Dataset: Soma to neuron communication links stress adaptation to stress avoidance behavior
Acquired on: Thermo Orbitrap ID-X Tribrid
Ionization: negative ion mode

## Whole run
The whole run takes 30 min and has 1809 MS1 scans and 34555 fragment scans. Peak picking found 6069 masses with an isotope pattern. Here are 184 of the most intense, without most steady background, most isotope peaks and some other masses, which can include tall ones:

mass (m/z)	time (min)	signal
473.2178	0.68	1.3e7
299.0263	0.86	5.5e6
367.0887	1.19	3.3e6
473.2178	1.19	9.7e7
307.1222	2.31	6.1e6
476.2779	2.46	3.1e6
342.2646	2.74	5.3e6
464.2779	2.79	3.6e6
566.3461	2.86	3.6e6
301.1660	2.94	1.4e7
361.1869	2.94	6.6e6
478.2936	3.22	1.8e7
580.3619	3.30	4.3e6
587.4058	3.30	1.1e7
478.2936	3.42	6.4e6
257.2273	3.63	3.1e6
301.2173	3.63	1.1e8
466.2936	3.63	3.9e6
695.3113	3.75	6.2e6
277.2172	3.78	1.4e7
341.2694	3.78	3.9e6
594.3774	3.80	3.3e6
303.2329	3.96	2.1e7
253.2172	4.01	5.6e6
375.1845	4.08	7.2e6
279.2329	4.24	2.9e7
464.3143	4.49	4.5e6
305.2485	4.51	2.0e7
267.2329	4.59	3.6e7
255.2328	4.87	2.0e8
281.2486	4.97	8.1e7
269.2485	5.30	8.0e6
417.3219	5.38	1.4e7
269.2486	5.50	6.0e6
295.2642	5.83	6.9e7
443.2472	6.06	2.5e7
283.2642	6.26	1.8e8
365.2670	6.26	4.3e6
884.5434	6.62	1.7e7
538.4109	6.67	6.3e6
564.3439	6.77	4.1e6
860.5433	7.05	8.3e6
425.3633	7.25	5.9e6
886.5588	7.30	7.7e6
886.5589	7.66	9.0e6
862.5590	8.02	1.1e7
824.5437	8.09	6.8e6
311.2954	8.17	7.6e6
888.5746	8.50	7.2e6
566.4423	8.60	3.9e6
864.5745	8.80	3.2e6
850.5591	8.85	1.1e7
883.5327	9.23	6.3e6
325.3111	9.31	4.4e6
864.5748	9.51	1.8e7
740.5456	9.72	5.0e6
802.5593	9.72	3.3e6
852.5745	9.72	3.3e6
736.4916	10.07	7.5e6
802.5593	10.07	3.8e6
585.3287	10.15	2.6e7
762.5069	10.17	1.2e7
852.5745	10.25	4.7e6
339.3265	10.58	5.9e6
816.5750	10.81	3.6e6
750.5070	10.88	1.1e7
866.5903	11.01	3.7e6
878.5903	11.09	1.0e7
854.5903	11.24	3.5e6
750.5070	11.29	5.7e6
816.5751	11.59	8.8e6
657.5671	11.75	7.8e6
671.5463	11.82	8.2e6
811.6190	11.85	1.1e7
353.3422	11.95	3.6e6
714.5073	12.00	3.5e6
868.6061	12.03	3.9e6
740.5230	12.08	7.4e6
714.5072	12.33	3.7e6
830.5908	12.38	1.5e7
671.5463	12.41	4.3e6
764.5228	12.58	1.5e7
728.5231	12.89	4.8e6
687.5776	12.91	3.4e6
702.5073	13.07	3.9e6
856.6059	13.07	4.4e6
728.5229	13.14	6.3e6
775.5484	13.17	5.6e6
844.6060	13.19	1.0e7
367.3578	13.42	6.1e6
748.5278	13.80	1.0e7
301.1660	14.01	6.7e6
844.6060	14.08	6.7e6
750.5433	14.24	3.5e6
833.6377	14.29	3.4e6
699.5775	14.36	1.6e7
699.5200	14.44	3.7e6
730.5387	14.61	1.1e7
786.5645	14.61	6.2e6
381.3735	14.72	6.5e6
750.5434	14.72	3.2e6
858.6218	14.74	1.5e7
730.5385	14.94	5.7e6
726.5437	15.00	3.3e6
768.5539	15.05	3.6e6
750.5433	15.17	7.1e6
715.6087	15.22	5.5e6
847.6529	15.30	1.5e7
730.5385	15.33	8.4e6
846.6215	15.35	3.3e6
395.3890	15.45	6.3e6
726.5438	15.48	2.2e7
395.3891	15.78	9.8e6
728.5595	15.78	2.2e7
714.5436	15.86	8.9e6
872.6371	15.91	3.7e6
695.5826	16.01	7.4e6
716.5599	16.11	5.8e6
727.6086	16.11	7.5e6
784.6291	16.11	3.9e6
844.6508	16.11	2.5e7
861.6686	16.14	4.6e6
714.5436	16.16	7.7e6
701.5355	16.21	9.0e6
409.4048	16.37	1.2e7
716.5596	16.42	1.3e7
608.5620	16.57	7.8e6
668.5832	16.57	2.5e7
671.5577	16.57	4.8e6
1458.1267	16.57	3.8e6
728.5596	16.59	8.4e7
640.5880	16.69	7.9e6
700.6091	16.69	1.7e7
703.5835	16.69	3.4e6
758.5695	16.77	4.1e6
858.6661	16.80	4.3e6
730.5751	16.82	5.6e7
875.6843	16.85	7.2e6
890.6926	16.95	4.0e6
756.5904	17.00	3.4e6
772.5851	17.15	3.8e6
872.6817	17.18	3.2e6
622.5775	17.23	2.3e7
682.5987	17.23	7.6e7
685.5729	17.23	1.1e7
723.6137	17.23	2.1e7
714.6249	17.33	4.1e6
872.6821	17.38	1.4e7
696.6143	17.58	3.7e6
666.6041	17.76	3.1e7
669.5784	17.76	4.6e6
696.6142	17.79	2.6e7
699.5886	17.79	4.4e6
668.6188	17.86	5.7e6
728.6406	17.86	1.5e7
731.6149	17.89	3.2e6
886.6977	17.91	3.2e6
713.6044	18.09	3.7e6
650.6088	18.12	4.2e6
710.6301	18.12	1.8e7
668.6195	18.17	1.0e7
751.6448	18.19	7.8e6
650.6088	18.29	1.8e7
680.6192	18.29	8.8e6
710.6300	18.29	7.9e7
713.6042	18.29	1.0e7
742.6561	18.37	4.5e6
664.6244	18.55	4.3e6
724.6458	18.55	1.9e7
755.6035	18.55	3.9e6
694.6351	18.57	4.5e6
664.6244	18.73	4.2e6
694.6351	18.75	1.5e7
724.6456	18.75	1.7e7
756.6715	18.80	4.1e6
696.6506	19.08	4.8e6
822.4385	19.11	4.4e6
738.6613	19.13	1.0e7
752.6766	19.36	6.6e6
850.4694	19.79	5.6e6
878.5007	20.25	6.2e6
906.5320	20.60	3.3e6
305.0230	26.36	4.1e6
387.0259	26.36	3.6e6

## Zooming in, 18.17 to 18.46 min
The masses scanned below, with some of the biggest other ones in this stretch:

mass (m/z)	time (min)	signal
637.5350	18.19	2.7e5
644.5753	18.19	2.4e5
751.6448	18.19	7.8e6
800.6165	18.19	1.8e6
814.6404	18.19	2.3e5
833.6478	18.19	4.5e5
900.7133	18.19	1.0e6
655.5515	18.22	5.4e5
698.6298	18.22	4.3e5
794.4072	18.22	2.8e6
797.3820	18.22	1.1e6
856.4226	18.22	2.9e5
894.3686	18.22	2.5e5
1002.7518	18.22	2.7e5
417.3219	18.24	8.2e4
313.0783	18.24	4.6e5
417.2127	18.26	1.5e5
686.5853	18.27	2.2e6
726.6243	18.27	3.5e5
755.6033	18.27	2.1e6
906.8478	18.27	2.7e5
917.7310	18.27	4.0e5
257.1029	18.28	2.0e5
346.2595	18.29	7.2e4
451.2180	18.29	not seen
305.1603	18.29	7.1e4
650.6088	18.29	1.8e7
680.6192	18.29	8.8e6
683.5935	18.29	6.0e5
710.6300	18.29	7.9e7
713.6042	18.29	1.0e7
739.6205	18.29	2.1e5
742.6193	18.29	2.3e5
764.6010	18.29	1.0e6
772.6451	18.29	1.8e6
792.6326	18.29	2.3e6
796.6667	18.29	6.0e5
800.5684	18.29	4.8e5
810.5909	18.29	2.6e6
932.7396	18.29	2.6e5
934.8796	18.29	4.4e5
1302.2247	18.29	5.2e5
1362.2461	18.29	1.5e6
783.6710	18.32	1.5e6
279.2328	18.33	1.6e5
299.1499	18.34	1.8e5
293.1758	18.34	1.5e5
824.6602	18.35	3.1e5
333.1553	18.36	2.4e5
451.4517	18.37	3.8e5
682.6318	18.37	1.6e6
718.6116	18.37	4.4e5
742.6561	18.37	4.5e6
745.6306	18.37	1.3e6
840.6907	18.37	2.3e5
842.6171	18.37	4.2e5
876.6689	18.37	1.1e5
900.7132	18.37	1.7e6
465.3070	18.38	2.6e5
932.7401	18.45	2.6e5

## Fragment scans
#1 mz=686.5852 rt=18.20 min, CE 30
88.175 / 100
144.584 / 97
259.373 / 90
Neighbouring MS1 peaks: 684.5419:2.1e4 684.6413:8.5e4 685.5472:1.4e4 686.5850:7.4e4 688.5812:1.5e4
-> Ion formula C41H81ClNO4-; adduct and structure open. Another ion of the same compound would help confirm this. Some main peaks are unassigned, so the spectrum may be mixed.

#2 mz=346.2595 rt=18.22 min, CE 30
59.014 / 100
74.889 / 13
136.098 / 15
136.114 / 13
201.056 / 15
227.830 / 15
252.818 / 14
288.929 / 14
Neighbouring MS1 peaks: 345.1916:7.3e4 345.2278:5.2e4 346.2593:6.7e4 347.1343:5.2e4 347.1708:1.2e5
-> Tentative composition C18H36NO5-. Confidence 0.89.
Assigned peaks: 136.114 = C9H14N-; 136.098 = C5H14NO3-; 59.014 = C2H3O2-

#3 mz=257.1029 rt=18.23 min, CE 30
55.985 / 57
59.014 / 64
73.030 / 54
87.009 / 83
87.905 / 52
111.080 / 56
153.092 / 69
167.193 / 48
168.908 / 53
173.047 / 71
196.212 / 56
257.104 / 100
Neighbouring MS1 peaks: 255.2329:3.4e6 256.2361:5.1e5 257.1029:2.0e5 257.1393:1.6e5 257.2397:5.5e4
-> Ion formula C12H17O6-; adduct and structure open. This scan alone may not settle the call. The spectrum may be mixed.

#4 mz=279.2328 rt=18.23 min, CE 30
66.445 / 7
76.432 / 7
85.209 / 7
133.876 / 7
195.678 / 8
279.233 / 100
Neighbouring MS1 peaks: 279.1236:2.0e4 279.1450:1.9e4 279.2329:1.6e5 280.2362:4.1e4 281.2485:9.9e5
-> Ion formula C18H31O2-; adduct and structure open. Possibly formed in the source.

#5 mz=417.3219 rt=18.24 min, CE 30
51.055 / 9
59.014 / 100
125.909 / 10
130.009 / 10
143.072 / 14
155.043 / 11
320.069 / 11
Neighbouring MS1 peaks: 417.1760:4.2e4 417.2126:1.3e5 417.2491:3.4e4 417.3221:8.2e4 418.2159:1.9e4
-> Tentative composition C23H45O6-. Confidence 0.83. The spectrum may be mixed.
Assigned peaks: 143.072 = C7H11O3-; 59.014 = C2H3O2-

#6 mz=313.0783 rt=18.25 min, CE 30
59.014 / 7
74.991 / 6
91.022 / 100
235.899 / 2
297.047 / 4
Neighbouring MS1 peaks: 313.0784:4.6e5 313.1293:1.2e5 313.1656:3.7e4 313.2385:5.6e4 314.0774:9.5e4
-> Tentative formulas, best first: C11H21O6S2- 0.88. If right, neutral C11H22O6S2, [M-H]-. Under C11H21O6S2-: assigned ions: 91.022 C3H7OS-, 74.991 C2H3OS-, 59.014 C2H3O2-.

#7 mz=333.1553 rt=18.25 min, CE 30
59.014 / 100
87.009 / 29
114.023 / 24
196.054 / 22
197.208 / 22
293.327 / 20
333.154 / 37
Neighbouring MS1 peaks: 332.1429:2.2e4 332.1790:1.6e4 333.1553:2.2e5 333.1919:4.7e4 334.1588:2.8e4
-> Tentative composition C15H25O8-. Confidence 0.59.
Assigned peaks: 333.154 = C15H25O8- precursor; 87.009 = C3H3O3-; 59.014 = C2H3O2-

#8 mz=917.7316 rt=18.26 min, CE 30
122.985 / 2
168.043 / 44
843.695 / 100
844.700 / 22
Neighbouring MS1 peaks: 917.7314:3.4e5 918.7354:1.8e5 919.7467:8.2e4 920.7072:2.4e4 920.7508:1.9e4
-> Tentatively the lipid SM 44:1;O3 (C49H99N2O7P, [M+CH3COO]-). Confidence 0.65.
Assigned peaks: 843.695 = C48H96N2O7P- (loss of C3H6O2); 168.043 = C4H11NO4P-

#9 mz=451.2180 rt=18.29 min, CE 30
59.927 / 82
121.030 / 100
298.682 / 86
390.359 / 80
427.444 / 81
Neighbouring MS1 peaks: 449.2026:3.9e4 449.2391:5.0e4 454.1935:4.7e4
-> Tentative composition C20H35O11-. Another ion of the same compound would help confirm this. Some main peaks are unassigned, so the spectrum may be mixed.

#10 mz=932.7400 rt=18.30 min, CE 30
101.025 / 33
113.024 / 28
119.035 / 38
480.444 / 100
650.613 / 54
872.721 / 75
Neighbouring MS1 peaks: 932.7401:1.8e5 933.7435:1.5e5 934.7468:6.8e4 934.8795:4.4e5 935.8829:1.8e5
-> Ion formula C52H102NO12-; adduct and structure open. Confidence 0.91.
Assigned peaks: 872.721 = C50H98NO10- (loss of C2H4O2); 119.035 = C4H7O4-; 113.024 = C5H5O3-; 101.025 = C4H5O3-

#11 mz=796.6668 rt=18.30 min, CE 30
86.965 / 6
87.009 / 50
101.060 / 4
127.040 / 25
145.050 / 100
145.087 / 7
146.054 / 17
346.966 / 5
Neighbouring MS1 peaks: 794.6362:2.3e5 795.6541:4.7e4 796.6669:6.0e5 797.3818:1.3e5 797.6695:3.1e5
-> Not annotated.

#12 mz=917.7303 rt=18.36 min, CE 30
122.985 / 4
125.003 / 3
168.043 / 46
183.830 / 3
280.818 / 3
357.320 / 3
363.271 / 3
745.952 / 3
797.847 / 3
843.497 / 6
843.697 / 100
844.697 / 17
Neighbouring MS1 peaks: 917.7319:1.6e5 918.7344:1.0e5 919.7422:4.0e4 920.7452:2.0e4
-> Tentatively the lipid SM 44:1;O3 (C49H99N2O7P, [M+CH3COO]-). Confidence 0.64.
Assigned peaks: 843.697 = C48H96N2O7P- (loss of C3H6O2); 168.043 = C4H11NO4P-

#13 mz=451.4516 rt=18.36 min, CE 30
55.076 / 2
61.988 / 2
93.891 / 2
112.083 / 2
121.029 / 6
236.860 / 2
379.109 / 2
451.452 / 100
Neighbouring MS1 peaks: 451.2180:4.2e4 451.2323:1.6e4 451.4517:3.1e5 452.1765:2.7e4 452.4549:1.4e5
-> Ion formula C30H59O2-; adduct and structure open. This scan alone may not settle the call.

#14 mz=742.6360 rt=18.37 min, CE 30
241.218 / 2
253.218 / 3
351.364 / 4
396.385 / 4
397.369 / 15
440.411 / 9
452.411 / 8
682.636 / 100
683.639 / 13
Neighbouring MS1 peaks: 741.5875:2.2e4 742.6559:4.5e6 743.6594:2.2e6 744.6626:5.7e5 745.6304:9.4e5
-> Tentative formulas, best first: C47H84NO5- 0.51. Under C47H84NO5-: assigned product ions: 452.411 C28H54NO3-, 440.411 C27H54NO3-, 397.369 C25H49O3-.

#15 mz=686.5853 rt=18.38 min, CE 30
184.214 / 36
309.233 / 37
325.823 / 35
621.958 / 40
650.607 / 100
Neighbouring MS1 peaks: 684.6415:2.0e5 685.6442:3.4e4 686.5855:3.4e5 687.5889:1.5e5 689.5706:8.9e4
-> Likely inorganic or metal-containing ion. Confidence 0.65.

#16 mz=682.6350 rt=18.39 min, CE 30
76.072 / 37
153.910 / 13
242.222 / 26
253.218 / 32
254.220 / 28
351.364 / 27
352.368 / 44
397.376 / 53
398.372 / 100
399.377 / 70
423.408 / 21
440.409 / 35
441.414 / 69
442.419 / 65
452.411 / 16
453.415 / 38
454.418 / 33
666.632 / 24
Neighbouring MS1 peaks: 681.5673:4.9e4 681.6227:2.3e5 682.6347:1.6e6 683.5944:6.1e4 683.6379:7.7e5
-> Tentative composition C42H84NO5-. Another ion of the same compound would help confirm this. Some main peaks are unassigned, so the spectrum may be mixed.

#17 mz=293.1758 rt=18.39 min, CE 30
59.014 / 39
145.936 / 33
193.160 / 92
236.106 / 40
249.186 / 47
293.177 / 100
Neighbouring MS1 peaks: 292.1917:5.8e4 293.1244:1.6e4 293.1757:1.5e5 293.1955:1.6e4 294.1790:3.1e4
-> C17H25O4-; most likely C17H26O4 as [M-H]-. No structure assigned. Confidence 0.73.
Assigned peaks: 293.177 = C17H25O4- precursor; 249.186 = C16H25O2- (loss of CO2); 236.106 = C13H16O4-•; 193.160 = C13H21O-; 59.014 = C2H3O2-

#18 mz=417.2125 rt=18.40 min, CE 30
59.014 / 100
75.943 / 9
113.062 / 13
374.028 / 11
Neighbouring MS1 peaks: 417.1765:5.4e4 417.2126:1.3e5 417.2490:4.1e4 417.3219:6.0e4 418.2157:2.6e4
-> Tentative composition C20H33O9-. Confidence 0.62. The spectrum may be mixed.
Assigned peaks: 113.062 = C6H9O2-; 59.014 = C2H3O2-

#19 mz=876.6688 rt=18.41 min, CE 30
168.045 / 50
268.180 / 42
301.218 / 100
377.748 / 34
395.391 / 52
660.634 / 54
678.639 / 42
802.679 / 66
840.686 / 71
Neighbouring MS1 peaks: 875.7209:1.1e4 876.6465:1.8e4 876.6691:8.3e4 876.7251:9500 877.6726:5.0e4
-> Tentatively the lipid PE 41:0 (C46H92NO8P, [M+CH3COO]-).

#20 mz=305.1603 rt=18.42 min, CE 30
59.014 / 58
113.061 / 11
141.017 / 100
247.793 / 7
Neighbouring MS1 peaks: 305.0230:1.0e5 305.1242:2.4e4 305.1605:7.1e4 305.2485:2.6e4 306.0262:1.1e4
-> Tentative composition C14H25O7-. This scan alone may not settle the call. Some main peaks are unassigned, so the spectrum may be mixed. The spectrum may be mixed.

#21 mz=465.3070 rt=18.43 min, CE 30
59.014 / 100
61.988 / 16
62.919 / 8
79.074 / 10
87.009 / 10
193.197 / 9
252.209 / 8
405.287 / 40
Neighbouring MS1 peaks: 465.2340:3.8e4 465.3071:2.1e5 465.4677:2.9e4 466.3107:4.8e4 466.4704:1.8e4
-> Tentative formulas, best first: C23H45O9- 0.45. Precursor loses C2H4O2 to 405.287.

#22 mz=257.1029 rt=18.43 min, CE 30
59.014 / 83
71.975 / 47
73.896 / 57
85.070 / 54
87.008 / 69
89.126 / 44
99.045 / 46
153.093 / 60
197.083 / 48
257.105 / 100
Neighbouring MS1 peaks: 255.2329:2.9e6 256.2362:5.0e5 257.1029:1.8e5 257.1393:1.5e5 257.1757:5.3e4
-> Tentative composition C12H17O6-. The spectrum may be mixed.

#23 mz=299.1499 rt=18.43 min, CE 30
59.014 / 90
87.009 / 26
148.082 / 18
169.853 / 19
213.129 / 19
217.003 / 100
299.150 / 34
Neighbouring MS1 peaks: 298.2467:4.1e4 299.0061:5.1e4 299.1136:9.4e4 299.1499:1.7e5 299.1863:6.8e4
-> Tentative composition C15H23O6-. Another ion of the same compound would help confirm this. The spectrum may be mixed.

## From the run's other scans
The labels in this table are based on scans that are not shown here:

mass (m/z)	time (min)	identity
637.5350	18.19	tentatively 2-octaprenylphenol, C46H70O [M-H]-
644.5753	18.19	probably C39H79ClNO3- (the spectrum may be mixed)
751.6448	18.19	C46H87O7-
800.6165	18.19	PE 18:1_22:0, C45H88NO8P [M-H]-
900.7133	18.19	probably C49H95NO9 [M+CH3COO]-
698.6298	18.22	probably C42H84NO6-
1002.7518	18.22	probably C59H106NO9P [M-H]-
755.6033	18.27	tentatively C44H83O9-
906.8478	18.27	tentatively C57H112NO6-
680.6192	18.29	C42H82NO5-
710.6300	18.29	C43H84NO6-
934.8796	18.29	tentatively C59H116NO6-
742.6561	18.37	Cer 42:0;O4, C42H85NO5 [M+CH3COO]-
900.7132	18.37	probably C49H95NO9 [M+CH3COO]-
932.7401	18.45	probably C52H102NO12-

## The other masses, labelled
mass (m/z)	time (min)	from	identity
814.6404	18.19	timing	probably [M+NO3]- of the molecule that gives 751.6448 (C46H88O7)
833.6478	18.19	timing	probably [M-H+CH3COONa]- of the molecule that gives 751.6448 (C46H88O7)
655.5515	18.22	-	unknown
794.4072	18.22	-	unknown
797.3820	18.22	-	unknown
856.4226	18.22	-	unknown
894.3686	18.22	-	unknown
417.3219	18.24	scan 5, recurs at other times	tentatively C23H45O6- (the spectrum may be mixed) (perhaps background, or a peak's tail)
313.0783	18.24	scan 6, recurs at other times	unknown (perhaps background, or a peak's tail)
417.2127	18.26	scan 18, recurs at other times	tentatively C20H33O9- (the spectrum may be mixed) (perhaps background, or a peak's tail)
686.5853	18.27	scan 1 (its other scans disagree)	probably C41H81ClNO4- (the spectrum may be mixed), which with 650.6088, 713.6042, 764.6010 and 1302.2247 fits [M+Cl]- of C41H81NO4
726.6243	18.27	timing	probably [M+HCOO]- of the molecule that gives 680.6192 (C42H83NO5)
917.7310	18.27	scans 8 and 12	tentatively SM 44:1;O3, C49H99N2O7P [M+CH3COO]-
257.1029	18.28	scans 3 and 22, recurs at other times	probably C12H17O6- (the spectrum may be mixed) (perhaps background, or a peak's tail)
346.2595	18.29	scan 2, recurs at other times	tentatively C18H36NO5- (perhaps background, or a peak's tail)
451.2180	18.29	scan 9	tentatively C20H35O11- (the spectrum may be mixed) (not in the survey scan, so doubtful)
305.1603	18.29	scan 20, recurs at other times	tentatively C14H25O7- (the spectrum may be mixed) (perhaps background, or a peak's tail)
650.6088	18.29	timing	probably [M-H]- of the molecule that gives 686.5853 (C41H81NO4)
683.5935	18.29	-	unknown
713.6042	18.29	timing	probably [M+NO3]- of the molecule that gives 686.5853 (C41H81NO4)
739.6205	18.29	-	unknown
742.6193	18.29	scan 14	unknown
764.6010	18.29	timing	probably [M+CF3COO]- of the molecule that gives 686.5853 (C41H81NO4)
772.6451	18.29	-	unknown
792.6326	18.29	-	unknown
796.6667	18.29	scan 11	unknown
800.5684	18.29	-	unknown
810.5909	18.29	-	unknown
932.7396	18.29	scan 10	C52H102NO12-
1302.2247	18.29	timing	probably [2M-H]- of the molecule that gives 686.5853 (C41H81NO4)
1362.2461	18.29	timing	probably [2M-H]- of the molecule that gives 680.6192 (C42H83NO5)
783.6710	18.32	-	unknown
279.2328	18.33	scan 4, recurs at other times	probably C18H31O2- (perhaps background, or a peak's tail)
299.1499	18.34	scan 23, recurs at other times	tentatively C15H23O6- (the spectrum may be mixed) (perhaps background, or a peak's tail)
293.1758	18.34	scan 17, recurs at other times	probably C17H26O4 [M-H]- (perhaps background, or a peak's tail)
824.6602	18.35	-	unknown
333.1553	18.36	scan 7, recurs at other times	tentatively C15H25O8- (perhaps background, or a peak's tail)
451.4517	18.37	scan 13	probably C30H59O2-
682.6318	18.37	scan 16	tentatively C42H84NO5- (the spectrum may be mixed)
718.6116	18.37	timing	probably [M+Cl]- of the molecule that gives 742.6561 (Cer 42:0;O4)
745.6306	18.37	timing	probably [M+NO3]- of the molecule that gives 742.6561 (Cer 42:0;O4)
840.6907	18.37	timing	probably [M-H]- of the molecule that gives 900.7132 (C49H95NO9)
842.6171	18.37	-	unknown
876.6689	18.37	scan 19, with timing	tentatively PE 41:0, C46H92NO8P [M+CH3COO]-, though it may just be [M+Cl]- of the molecule that gives 900.7132 (C49H95NO9)
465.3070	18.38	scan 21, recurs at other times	unknown (perhaps background, or a peak's tail)

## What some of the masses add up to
- At 18.19 min, 3 masses probably come from one molecule, C46H88O7: 751.6448 [M-H]-, 814.6404 [M+NO3]- and 833.6478 [M-H+CH3COONa]-.
- At 18.27 min, 5 masses probably come from one molecule, C41H81NO4: 686.5853 [M+Cl]-, 650.6088 [M-H]-, 713.6042 [M+NO3]-, 764.6010 [M+CF3COO]- and 1302.2247 [2M-H]-.
- At 18.29 min, 3 masses probably come from one molecule, C42H83NO5: 680.6192 [M-H]-, 726.6243 [M+HCOO]- and 1362.2461 [2M-H]-.
- At 18.37 min, 3 masses probably come from one molecule, Cer 42:0;O4 (C42H85NO5): 742.6561 [M+CH3COO]-, 718.6116 [M+Cl]- and 745.6306 [M+NO3]-.
- At 18.37 min, 2 masses probably come from one molecule, C49H95NO9: 900.7132 [M+CH3COO]- and 840.6907 [M-H]-.